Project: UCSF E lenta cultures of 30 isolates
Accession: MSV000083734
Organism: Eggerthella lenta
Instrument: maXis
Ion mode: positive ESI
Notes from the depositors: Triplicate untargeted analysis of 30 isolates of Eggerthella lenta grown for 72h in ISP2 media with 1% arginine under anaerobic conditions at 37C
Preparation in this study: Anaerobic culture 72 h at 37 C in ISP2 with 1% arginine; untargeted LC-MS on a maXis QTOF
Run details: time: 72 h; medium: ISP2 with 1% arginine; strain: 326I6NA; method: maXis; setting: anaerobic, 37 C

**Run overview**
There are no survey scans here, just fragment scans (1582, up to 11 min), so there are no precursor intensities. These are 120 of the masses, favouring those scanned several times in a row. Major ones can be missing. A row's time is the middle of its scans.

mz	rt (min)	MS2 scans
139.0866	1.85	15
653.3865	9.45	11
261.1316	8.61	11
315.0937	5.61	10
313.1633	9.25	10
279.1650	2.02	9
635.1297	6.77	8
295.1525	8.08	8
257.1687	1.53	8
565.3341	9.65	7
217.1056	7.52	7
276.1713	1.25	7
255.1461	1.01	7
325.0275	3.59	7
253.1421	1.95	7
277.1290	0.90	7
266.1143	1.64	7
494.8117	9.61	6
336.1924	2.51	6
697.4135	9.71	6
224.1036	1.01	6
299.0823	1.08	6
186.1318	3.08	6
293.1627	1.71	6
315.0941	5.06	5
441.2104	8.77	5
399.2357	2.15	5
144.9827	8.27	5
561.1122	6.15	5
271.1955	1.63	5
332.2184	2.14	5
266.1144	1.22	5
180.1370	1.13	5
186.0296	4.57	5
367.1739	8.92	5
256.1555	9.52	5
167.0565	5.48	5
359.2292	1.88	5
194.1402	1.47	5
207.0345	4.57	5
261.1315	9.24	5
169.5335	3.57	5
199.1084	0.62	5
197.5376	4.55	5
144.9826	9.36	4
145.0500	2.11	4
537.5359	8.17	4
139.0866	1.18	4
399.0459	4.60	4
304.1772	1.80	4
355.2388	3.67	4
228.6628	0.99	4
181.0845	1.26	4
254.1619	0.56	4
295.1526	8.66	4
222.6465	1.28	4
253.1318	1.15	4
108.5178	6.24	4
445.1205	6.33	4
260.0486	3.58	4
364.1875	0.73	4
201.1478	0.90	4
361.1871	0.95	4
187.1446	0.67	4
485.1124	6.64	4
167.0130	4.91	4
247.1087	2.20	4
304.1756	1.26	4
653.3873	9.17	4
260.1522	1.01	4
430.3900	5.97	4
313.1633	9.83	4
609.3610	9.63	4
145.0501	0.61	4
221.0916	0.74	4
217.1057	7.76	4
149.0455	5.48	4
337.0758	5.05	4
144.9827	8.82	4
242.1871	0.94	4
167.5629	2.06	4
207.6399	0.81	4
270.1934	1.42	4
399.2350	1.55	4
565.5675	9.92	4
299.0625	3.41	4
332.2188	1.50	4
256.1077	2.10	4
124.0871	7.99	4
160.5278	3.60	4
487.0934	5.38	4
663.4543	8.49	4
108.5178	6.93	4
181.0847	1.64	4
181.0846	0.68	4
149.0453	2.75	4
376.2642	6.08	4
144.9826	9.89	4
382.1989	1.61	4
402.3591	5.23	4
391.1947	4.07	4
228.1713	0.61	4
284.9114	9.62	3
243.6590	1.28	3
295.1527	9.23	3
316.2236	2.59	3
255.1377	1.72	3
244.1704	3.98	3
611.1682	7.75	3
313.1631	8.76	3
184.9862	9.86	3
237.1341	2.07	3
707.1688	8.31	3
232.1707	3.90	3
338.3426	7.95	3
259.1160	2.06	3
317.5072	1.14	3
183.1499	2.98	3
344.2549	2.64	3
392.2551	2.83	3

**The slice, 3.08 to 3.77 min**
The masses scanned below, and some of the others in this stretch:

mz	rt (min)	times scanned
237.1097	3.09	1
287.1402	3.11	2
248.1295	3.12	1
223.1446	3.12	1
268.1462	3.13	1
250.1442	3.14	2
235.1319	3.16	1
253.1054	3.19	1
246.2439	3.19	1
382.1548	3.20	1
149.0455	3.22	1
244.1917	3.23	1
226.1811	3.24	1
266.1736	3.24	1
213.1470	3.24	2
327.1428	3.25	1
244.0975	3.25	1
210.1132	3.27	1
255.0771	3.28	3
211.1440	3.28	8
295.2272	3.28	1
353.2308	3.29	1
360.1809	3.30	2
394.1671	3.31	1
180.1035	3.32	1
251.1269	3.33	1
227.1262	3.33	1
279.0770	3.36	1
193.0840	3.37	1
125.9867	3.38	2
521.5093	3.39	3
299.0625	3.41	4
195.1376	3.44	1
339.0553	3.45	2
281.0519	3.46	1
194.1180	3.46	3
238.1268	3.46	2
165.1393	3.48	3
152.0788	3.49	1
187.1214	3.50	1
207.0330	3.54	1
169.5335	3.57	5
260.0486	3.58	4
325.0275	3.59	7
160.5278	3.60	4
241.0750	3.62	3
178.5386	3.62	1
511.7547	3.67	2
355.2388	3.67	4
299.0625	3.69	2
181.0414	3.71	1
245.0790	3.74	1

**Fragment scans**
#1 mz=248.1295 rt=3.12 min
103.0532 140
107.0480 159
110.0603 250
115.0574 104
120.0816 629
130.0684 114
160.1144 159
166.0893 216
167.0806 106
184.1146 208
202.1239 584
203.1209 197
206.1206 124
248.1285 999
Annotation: Likely formula C14H17NO3 ([M+H]+, ion C14H18NO3+).

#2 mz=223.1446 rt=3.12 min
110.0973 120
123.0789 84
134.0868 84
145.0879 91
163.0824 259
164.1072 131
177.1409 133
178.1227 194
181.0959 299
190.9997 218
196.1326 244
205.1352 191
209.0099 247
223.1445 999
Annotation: Ion formula probably C12H19N2O2+.

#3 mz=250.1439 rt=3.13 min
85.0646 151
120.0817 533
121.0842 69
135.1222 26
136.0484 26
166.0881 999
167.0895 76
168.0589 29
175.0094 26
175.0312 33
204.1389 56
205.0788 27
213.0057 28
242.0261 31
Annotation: Ion formula C14H20NO3+; adduct and structure open. This scan alone may not settle the call. Much of the strong signal is not assigned to this ion.

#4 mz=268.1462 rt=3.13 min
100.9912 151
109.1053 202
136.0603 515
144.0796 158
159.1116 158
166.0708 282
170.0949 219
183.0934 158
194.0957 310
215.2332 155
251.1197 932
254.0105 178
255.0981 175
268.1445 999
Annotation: Ion formula C16H18N3O+; adduct and structure open. This scan alone may not settle the call.

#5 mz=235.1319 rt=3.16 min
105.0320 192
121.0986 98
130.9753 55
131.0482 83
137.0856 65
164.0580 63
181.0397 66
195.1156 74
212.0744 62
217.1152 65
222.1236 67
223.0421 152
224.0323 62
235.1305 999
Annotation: Ion formula probably C12H20NaO3+. This ion alone may not settle the call.

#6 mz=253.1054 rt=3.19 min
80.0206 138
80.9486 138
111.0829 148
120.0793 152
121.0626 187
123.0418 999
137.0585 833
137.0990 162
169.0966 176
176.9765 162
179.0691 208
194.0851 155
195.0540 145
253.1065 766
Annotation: Losses from the precursor: C5H8O4 to 121.0626.

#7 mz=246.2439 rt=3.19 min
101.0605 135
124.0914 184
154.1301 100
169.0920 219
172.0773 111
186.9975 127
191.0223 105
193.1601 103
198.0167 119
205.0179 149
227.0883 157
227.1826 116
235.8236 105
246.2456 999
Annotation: No annotation.

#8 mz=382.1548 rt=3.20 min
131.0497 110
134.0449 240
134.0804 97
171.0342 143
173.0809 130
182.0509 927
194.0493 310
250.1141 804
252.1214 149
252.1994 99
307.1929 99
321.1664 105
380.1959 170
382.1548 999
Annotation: Likely formula C16H23N5O4S ([M+H]+, ion C16H24N5O4S+). (p = 0.75). Class: Purine nucleosides.
Peak assignments: 131.0497: C9H7O+; 134.0449: C4H8NO4+; 171.0342: C5H7N4OS+; 173.0809: C8H13O4+; 382.1548: precursor
Chance of each structure for C16H23N5O4S [M+H]+: CSc1nc(NCC=C(C)C)c2ncn(C3OC(CO)C(O)C3O)c2n1, p=0.38; C=C(C)CCNc1nc(SC)nc2c1ncn2C1OC(CO)C(O)C1O, p=0.08; CSc1nc2c(NCC=C(C)C)ncnc2n1C1OC(CO)C(O)C1O, p=0.07; none of these, p=0.47

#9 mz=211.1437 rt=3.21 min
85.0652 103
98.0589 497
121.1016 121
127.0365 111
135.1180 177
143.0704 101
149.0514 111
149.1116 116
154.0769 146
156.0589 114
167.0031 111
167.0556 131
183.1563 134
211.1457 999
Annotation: Ion formula C11H19N2O2+; adduct and structure open. This scan alone may not settle the call.

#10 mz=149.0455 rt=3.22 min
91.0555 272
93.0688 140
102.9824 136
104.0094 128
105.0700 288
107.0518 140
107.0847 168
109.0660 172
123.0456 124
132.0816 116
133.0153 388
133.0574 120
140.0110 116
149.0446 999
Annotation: Ion formula probably C6H13S2+. This scan alone may not settle the call. Much of the strong signal is not assigned to this ion.

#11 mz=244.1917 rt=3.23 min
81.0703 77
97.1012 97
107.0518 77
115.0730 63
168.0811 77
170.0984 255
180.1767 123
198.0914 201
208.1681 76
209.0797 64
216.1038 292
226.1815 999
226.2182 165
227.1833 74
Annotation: Likely formula C13H25NO3 ([M+H]+, ion C13H26NO3+). Much of the strong signal is not assigned to this ion.

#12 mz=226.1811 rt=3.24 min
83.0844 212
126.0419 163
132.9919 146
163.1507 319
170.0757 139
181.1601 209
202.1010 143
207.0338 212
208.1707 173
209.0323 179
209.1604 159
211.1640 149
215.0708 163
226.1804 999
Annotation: Ion formula probably C13H24NO2+. Much of the strong signal is not assigned to this ion.

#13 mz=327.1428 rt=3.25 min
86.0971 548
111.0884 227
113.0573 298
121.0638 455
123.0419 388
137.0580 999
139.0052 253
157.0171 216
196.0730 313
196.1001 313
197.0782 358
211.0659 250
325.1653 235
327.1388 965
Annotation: By mass alone: 86.0971 C5H12N+.

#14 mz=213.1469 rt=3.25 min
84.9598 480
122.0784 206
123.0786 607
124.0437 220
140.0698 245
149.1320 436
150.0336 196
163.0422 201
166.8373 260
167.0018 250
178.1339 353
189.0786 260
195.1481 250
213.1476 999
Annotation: By mass alone: 149.1320 C11H17+.

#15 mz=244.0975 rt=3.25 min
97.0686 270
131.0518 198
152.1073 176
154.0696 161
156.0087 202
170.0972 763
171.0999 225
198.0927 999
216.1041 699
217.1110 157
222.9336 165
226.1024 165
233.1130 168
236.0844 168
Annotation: Likely formula C14H13NO3 ([M+H]+, ion C14H14NO3+).

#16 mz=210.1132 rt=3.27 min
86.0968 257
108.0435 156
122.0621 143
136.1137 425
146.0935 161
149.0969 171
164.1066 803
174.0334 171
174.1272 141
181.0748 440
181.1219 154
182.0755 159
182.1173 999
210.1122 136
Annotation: Likely formula C11H15NO3 ([M+H]+, ion C11H16NO3+). (p = 0.71).
Peak assignments: 86.0968: C5H12N+; 149.0969: C10H13O+ loss of CH3NO2; 164.1066: C10H14NO+ loss of CH2O2; 181.0748: C9H11NO3+•; 182.1173: C10H16NO2+ loss of CO; 210.1122: precursor

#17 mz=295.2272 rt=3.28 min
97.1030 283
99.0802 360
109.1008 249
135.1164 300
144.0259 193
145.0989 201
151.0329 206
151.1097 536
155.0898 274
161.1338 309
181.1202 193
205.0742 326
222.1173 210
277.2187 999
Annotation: Ion formula C18H31O3+; adduct and structure open. Much of the strong signal is not assigned to this ion.

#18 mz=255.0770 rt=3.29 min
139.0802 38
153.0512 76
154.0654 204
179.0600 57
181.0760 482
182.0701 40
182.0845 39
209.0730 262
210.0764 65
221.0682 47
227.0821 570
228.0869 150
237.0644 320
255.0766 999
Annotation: Likely formula C14H10N2O3 ([M+H]+, ion C14H11N2O3+). This scan alone may not settle the call. (p = 0.78).
Peak assignments: 154.0654: C11H8N+; 179.0600: C12H7N2+ loss of C2H4O3; 181.0760: C12H9N2+ loss of C2H2O3; 227.0821: C13H11N2O2+ loss of CO; 255.0766: precursor

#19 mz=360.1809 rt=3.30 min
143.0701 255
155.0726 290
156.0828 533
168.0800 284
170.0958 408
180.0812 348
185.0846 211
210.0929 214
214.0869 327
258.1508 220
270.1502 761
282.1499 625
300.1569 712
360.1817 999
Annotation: Ion formula probably C20H26NO5+. (p = 0.58).
Peak assignments: 143.0701: C7H11O3+; 155.0726: C11H9N+•; 168.0800: C12H10N+; 170.0958: C12H12N+; 180.0812: C13H10N+; 185.0846: C12H11NO+•; 210.0929: C14H12NO+; 214.0869: C13H12NO2+; 258.1508: C16H20NO2+; 270.1502: C17H20NO2+ loss of C3H6O3; 282.1499: C18H20NO2+ loss of C2H6O3; 360.1817: precursor

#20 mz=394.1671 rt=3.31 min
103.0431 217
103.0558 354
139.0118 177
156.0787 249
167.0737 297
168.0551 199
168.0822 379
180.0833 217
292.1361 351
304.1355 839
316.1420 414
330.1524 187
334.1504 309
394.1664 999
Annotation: Ion formula probably C23H24NO5+. This scan alone may not settle the call.

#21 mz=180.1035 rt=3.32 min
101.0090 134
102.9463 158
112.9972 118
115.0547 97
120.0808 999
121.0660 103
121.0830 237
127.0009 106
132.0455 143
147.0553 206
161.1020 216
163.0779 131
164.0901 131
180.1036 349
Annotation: Ion formula C10H14NO2+; adduct and structure open. This scan alone may not settle the call.

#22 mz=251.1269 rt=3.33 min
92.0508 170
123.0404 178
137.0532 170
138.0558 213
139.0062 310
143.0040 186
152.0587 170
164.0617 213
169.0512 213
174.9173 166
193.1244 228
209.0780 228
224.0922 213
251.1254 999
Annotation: Ion formula probably C12H20NaO4+. This scan alone may not settle the call. Much of the strong signal is not assigned to this ion.

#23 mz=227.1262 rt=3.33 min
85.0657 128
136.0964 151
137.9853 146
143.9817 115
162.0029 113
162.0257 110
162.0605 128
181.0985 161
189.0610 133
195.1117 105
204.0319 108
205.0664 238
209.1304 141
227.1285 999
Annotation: By mass alone: 85.0657 C5H9O+.

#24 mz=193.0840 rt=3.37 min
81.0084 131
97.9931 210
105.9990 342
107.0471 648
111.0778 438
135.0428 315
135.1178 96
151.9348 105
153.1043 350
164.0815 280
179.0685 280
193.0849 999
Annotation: Ion formula probably C9H14NaO3+. (p = 0.73).
Peak assignments: 107.0471: C5H8NaO+ loss of C4H6O2; 111.0778: C5H12NaO+ loss of C4H2O2; 135.0428: C6H8NaO2+ loss of C3H6O; 179.0685: C8H12NaO3+ loss of CH2; 193.0849: precursor
Chance of each structure for C9H14O3 [M+Na]+: Tetrahydrofurfuryl methacrylate, C=C(C)C(=O)OCC1CCCO1, p=0.20; none of these, p=0.80

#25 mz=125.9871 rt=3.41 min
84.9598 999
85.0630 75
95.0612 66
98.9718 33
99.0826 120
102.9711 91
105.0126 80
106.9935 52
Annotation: Reads as calcium adduct ion (CaC3H4NO2+). (p = 0.63)

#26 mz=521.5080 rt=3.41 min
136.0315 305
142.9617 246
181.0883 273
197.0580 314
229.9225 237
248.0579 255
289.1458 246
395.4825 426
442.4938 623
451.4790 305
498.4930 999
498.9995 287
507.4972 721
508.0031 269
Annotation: Not annotated.

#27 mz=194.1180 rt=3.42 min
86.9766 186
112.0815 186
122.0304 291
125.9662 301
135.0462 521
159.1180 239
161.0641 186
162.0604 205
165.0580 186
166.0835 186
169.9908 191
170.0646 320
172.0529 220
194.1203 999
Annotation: No confident match or formula.

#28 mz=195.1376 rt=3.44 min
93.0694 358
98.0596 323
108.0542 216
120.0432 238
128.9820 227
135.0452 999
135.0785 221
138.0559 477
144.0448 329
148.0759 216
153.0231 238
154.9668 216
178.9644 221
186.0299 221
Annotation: By mass alone: 93.0694 C7H9+.

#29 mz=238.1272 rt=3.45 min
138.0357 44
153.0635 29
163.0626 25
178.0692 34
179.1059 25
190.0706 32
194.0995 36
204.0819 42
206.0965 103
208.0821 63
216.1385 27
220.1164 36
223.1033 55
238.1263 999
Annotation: Losses from the precursor: H2O to 220.1164.

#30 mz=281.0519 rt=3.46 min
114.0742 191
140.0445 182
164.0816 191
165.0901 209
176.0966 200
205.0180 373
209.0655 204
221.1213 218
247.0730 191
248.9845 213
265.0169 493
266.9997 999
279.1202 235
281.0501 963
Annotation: Unassigned.

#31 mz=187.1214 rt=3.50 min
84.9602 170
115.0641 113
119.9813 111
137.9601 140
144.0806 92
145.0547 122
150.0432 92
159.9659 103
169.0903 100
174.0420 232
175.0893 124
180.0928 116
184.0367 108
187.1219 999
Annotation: Ion formula probably C10H16N2Na+. This ion alone may not settle the call. Much of the strong signal is not assigned to this ion.

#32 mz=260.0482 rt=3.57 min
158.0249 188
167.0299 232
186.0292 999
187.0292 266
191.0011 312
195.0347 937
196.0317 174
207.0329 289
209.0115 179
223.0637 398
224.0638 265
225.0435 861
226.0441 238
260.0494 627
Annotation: Likely metal adduct ion. (p = 0.54)

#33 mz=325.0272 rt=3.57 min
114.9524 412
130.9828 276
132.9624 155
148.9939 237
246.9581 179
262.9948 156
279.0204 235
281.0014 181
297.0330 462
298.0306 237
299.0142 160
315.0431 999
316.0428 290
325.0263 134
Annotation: Reads as calcium adduct ion (CaC9H17O8S+). (p = 0.61)

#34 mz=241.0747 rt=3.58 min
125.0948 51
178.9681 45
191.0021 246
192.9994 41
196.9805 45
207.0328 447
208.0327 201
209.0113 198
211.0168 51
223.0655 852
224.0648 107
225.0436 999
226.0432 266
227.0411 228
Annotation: Likely siloxane background ion. (p = 0.95)

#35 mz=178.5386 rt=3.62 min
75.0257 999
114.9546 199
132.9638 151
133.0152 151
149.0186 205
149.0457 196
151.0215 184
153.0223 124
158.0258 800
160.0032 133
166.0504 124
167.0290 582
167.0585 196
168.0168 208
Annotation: No confident match or formula.

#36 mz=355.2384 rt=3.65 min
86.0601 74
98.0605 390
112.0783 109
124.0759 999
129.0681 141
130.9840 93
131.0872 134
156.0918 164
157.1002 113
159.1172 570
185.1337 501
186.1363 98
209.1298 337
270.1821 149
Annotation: Ion formula probably C22H31N2O2+. (p = 0.77).
Peak assignments: 86.0601: C4H8NO+; 98.0605: C5H8NO+; 124.0759: C7H10NO+; 159.1172: C12H15+; 185.1337: C14H17+; 209.1298: C11H17N2O2+

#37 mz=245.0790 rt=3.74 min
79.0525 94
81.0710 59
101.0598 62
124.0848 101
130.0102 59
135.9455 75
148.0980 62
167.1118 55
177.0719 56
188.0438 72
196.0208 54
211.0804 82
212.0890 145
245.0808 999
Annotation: By mass alone: 81.0710 C6H9+.

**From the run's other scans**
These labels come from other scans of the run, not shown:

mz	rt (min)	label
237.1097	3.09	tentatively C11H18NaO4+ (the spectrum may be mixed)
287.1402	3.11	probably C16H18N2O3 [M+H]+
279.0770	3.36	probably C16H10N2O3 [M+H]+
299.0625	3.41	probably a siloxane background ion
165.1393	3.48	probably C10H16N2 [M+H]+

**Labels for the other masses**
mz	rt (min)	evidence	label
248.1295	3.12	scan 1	probably C14H17NO3 [M+H]+
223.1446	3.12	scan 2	tentatively C12H19N2O2+
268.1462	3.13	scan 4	probably C16H18N3O+
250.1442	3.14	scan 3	probably C14H20NO3+ (the spectrum may be mixed)
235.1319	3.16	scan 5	tentatively C12H20NaO3+
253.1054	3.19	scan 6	unknown
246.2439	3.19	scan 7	unknown
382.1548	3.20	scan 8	probably C16H23N5O4S [M+H]+
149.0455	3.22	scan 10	tentatively C6H13S2+ (the spectrum may be mixed)
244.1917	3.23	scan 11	probably C13H25NO3 [M+H]+ (the spectrum may be mixed)
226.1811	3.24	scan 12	tentatively C13H24NO2+ (the spectrum may be mixed)
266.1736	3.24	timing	probably [M+Na]+ of the molecule that gives 244.1917 (C13H25NO3)
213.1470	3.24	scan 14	unknown
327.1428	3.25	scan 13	unknown
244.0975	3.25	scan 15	probably C14H13NO3 [M+H]+
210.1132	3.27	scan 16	probably C11H15NO3 [M+H]+
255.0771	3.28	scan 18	probably C14H10N2O3 [M+H]+
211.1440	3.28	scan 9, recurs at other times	probably C11H19N2O2+ (perhaps background, or a peak's tail)
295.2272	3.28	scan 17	probably C18H31O3+ (the spectrum may be mixed)
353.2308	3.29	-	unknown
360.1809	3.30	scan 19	tentatively C20H26NO5+
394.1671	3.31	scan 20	tentatively C23H24NO5+
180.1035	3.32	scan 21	probably C10H14NO2+
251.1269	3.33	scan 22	tentatively C12H20NaO4+ (the spectrum may be mixed)
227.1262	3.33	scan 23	unknown
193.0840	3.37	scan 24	tentatively C9H14NaO3+
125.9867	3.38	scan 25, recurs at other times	probably a calcium adduct ion (perhaps background, or a peak's tail)
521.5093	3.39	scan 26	unknown
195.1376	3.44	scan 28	unknown
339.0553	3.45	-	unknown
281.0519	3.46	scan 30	unknown
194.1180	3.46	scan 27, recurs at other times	unknown (perhaps background, or a peak's tail)
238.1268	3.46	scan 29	unknown
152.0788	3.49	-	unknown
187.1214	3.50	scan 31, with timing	probably [M+Na]+ of the molecule that gives 165.1393 (C10H16N2)
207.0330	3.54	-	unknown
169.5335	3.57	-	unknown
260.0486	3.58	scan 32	probably a metal adduct ion
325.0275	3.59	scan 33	probably a calcium adduct ion
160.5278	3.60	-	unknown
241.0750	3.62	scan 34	probably a siloxane background ion
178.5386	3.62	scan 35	unknown
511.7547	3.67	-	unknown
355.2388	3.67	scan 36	tentatively C22H31N2O2+
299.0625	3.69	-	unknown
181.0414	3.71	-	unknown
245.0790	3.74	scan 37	unknown

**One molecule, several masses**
- At 3.23 min, 2 masses probably come from one molecule, C13H25NO3: 244.1917 [M+H]+ and 266.1736 [M+Na]+.
- At 3.48 min, 2 masses probably come from one molecule, C10H16N2: 165.1393 [M+H]+ and 187.1214 [M+Na]+.